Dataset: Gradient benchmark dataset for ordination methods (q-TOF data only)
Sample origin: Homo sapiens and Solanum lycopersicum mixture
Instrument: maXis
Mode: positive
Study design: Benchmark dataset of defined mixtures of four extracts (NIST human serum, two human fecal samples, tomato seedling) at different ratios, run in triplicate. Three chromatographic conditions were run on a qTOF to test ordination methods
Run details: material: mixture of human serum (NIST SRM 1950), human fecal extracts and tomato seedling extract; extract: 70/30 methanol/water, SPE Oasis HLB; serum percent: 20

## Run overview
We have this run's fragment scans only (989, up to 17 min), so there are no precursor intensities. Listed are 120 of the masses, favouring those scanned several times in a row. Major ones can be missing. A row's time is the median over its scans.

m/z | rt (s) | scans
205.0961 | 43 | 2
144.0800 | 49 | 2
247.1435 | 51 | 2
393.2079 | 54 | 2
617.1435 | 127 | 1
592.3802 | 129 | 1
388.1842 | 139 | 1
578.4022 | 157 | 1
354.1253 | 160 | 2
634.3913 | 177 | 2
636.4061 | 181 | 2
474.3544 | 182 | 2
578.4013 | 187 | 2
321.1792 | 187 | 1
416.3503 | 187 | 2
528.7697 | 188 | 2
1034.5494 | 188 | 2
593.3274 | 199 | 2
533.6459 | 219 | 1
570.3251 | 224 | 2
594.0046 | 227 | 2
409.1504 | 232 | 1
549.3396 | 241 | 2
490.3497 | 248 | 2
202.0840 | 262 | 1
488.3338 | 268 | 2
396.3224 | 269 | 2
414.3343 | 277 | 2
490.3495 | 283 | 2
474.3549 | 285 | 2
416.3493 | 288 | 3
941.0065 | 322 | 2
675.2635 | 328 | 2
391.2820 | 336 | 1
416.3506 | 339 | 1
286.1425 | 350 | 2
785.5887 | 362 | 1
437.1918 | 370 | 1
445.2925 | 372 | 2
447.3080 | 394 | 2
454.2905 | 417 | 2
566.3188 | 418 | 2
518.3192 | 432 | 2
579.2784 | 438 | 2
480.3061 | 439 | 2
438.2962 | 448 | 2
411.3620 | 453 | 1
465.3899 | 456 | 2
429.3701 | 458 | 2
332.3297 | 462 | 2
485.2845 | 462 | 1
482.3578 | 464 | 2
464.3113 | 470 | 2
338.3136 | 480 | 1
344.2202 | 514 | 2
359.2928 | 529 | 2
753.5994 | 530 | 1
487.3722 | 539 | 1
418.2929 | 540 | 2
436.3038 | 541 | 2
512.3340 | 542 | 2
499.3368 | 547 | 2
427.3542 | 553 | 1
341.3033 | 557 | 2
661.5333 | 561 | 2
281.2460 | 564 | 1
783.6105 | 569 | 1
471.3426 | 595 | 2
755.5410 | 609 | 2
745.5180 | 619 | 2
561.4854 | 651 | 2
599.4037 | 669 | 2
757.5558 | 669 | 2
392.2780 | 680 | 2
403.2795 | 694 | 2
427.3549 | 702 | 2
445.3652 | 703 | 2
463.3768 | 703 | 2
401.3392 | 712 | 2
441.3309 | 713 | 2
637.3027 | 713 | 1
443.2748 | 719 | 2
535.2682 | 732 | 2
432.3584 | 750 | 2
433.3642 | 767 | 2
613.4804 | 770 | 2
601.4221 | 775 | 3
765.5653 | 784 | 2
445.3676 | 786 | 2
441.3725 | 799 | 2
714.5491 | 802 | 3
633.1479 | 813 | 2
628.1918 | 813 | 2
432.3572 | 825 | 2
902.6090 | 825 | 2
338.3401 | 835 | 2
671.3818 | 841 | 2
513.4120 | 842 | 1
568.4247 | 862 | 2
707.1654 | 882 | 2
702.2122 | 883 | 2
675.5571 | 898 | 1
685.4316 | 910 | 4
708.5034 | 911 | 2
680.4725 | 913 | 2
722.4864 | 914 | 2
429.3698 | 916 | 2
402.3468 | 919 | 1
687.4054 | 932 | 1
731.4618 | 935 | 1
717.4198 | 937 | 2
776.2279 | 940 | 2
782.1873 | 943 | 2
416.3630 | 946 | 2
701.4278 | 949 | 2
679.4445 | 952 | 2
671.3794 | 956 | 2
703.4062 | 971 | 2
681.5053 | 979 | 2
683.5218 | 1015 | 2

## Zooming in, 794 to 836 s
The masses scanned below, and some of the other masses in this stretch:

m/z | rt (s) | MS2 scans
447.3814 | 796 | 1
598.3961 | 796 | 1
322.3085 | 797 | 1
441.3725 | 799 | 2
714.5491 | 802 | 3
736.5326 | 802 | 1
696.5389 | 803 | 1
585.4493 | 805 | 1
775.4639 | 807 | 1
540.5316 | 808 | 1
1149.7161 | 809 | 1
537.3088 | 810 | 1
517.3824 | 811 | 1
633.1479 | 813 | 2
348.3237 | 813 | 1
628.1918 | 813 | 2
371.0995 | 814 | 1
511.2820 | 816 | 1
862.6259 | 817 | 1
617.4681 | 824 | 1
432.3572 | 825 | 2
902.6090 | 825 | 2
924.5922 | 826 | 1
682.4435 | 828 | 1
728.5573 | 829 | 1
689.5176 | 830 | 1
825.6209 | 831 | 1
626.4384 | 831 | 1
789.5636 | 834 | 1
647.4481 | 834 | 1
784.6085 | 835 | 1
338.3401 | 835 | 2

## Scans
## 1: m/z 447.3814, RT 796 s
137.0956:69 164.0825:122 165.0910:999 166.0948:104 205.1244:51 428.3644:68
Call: [M+H]+ of C29H50O3; a weak lead is Cc1c(C)c2c(c(C)c1O)CCC(C)(CCCC(C)CC(O)CC(C)CCCC(C)C)O2 or something close to it. Likely class: Prenol lipids.
Peak formulas, by exact mass:
165.0910 = C10H13O2+
164.0825 = C10H12O2+•
137.0956 = C9H13O+

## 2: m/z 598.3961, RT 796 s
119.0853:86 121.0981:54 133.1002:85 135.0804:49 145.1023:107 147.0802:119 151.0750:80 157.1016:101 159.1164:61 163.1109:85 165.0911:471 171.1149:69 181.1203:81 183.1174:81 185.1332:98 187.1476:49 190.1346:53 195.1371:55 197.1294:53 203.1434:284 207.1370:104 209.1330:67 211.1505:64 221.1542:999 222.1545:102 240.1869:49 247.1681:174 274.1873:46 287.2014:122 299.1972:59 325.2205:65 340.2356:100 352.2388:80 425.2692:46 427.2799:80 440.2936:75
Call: By mass alone: 165.0911 C10H13O2+, 159.1164 C12H15+, 133.1002 C10H13+, 119.0853 C9H11+. No confident formula. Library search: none.

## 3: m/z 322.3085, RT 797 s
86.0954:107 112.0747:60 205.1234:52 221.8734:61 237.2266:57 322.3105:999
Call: A weak lead: FA 16:1 amide of piperidine, C21H39NO, [M+H]+.

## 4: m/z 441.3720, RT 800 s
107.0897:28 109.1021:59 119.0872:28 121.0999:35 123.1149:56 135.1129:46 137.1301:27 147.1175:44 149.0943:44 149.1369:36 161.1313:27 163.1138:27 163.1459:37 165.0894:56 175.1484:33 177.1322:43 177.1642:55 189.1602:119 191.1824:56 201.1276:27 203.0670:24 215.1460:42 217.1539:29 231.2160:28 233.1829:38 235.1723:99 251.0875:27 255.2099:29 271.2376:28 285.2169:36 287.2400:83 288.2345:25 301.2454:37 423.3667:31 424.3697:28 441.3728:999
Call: Ion formula probably C30H49O2+.

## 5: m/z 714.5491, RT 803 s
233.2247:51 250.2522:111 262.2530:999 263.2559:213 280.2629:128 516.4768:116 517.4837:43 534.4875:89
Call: Ion C40H76NO9+, likely [M+H]+ of C40H75NO9; structure open. Likely class: Sphingolipids.
Peak formulas, by exact mass:
534.4875 = C34H64NO3+
516.4768 = C34H62NO2+
280.2629 = C18H34NO+
262.2530 = C18H32N+
250.2522 = C17H32N+
233.2247 = C17H29+

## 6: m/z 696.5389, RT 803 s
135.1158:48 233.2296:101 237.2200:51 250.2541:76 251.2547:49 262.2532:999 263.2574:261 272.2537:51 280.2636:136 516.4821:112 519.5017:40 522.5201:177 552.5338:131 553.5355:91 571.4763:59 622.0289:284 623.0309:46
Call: Elutes with scan 5, and together they fit one molecule, C40H75NO9, as [M+H]+ there and [M+H-H2O]+ here. So this ion is probably C40H74NO8+.
Peak formulas, by exact mass:
552.5338 = C35H70NO3+
280.2636 = C18H34NO+
262.2532 = C18H32N+
237.2200 = C16H29O+
135.1158 = C10H15+

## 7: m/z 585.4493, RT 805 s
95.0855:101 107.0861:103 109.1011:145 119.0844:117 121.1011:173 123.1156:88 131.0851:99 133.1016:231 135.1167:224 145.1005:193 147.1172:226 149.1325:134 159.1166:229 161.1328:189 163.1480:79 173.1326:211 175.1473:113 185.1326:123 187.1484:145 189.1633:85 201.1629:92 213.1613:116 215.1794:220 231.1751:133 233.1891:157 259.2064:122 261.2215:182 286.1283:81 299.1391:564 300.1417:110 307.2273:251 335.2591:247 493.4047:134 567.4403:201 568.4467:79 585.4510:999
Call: Ion formula probably C37H61O5+.
Peak formulas, by exact mass:
585.4510 = C37H61O5+ (precursor)
568.4467 = C37H60O4+•
567.4403 = C37H59O4+
493.4047 = C34H53O2+
307.2273 = C19H31O3+
261.2215 = C18H29O+
233.1891 = C16H25O+
215.1794 = C16H23+
201.1629 = C15H21+
189.1633 = C14H21+
187.1484 = C14H19+
185.1326 = C14H17+
175.1473 = C13H19+
173.1326 = C13H17+
163.1480 = C12H19+
161.1328 = C12H17+
159.1166 = C12H15+
149.1325 = C11H17+
147.1172 = C11H15+
145.1005 = C11H13+
135.1167 = C10H15+
133.1016 = C10H13+
131.0851 = C10H11+
123.1156 = C9H15+
121.1011 = C9H13+
119.0844 = C9H11+
109.1011 = C8H13+
107.0861 = C8H11+
95.0855 = C7H11+

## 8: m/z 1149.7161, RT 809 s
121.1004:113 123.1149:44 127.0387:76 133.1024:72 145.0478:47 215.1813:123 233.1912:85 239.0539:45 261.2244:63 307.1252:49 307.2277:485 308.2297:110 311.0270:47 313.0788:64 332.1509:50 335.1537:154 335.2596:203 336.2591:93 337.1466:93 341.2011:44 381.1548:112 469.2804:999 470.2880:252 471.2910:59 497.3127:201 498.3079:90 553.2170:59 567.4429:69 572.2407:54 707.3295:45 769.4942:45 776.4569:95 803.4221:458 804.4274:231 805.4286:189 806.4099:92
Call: By mass alone: 127.0387 C6H7O3+, 121.1004 C9H13+. No confident formula. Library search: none.

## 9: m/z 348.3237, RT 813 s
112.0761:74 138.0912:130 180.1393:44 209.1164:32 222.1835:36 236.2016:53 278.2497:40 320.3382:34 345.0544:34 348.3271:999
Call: By mass alone: 138.0912 C8H12NO+, 112.0761 C6H10NO+. No confident formula. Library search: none.

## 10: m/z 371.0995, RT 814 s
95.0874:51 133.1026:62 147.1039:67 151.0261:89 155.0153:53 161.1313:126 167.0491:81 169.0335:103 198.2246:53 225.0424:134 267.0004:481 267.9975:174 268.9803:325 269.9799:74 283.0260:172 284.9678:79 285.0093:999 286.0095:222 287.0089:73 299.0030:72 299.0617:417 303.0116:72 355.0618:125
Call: Likely siloxane background ion.

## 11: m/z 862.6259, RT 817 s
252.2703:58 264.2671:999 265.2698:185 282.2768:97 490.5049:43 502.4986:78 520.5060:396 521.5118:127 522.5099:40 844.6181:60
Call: Ion C46H88NO13+, likely [M+H]+ of C46H87NO13; structure open. Likely class: Sphingolipids.
Peak formulas, by exact mass:
520.5060 = C34H66NO2+
502.4986 = C34H64NO+
264.2671 = C18H34N+

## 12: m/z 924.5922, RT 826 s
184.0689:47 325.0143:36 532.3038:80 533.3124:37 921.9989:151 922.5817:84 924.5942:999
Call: Ion formula probably C50H87NO12P+. This scan alone may not settle the call.

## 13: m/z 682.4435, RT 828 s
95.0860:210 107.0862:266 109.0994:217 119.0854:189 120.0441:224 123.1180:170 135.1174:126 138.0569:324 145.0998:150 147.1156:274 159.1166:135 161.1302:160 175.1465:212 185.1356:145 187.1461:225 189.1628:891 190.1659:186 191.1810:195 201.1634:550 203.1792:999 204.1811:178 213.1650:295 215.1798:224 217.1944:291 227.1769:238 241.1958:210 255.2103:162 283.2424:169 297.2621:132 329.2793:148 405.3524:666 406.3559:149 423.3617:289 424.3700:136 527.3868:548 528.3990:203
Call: [M+H]+ of C44H59NO5; a weak lead is 7-Epizucchini factor A, CC1(COC(=O)c2ccccc2)CCC2(C)CCC3(C)C4=C(CCC3(C)C2C1)C1(C)CCC(OC(=O)c2ccc(N)cc2)C(C)(C)C1CC4O or something close to it.
Candidates for C44H59NO5 [M+H]+, with the chance of each:
7-Epizucchini factor A, CC1(COC(=O)c2ccccc2)CCC2(C)CCC3(C)C4=C(CCC3(C)C2C1)C1(C)CCC(OC(=O)c2ccc(N)cc2)C(C)(C)C1CC4O 24%
none of these 76%
Peak formulas, by exact mass:
527.3868 = C37H51O2+
424.3700 = C30H48O+•
423.3617 = C30H47O+
283.2424 = C21H31+
255.2103 = C19H27+
217.1944 = C16H25+
215.1798 = C16H23+
203.1792 = C15H23+
201.1634 = C15H21+
189.1628 = C14H21+
159.1166 = C12H15+
147.1156 = C11H15+
145.0998 = C11H13+
120.0441 = C7H6NO+
119.0854 = C9H11+
107.0862 = C8H11+
95.0860 = C7H11+

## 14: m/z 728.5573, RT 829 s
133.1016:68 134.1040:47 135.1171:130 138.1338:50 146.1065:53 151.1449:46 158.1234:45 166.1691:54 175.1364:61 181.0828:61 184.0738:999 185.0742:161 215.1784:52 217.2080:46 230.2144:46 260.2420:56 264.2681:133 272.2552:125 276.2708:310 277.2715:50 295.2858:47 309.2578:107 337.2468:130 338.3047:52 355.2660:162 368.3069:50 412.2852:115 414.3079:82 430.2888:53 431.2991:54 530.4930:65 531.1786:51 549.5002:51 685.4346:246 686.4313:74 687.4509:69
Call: The ion is best explained as C41H79NO7P+.
Peak formulas, by exact mass:
530.4930 = C35H64NO2+
338.3047 = C21H40NO2+
309.2578 = C23H33+
264.2681 = C18H34N+
215.1784 = C16H23+
135.1171 = C10H15+
133.1016 = C10H13+

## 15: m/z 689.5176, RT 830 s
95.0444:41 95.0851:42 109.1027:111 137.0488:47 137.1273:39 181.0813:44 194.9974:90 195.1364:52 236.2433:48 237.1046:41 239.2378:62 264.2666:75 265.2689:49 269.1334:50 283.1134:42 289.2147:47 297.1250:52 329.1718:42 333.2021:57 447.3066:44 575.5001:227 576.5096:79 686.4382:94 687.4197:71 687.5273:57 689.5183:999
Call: Ion formula probably C37H74N2O7P+. This scan alone may not settle the call.

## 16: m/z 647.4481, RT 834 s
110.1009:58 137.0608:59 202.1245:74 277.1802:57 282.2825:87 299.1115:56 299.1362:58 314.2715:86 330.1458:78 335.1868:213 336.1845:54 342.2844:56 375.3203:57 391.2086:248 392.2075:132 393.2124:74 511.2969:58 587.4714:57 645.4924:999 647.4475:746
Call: Ion formula probably C36H64NaO8+. This scan alone may not settle the call.

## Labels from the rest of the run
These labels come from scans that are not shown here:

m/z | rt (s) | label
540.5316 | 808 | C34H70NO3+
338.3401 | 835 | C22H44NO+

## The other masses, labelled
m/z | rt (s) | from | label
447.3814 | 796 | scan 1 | tentatively Cc1c(C)c2c(c(C)c1O)CCC(C)(CCCC(C)CC(O)CC(C)CCCC(C)C)O2 or an isomer, C29H50O3 [M+H]+
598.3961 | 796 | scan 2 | unlabelled
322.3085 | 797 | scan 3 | tentatively FA 16:1 amide of piperidine, C21H39NO [M+H]+
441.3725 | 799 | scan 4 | tentatively C30H49O2+
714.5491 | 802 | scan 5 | probably C40H75NO9 [M+H]+
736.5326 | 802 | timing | probably [M+Na]+ of the molecule that gives 714.5491 (C40H75NO9)
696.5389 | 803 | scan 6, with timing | probably [M+H-H2O]+ of the molecule that gives 714.5491 (C40H75NO9)
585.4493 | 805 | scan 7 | tentatively C37H61O5+
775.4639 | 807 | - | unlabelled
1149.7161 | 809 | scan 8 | unlabelled
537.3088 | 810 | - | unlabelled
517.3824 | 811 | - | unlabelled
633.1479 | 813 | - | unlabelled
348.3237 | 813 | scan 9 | unlabelled
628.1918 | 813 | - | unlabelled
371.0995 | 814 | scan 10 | probably a siloxane background ion
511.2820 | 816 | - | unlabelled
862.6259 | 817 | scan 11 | probably C46H87NO13 [M+H]+
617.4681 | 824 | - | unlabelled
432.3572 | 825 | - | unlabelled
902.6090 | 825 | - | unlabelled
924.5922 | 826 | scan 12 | tentatively C50H87NO12P+
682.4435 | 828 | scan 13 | tentatively 7-Epizucchini factor A or an isomer, C44H59NO5 [M+H]+
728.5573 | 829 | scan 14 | C41H79NO7P+
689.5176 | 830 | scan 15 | tentatively C37H74N2O7P+
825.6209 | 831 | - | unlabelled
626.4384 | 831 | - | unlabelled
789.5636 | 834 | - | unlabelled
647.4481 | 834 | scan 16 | tentatively C36H64NaO8+
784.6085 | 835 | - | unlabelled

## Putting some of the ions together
- At 802 s, 3 masses probably come from one molecule, C40H75NO9: 714.5491 [M+H]+, 736.5326 [M+Na]+ and 696.5389 [M+H-H2O]+.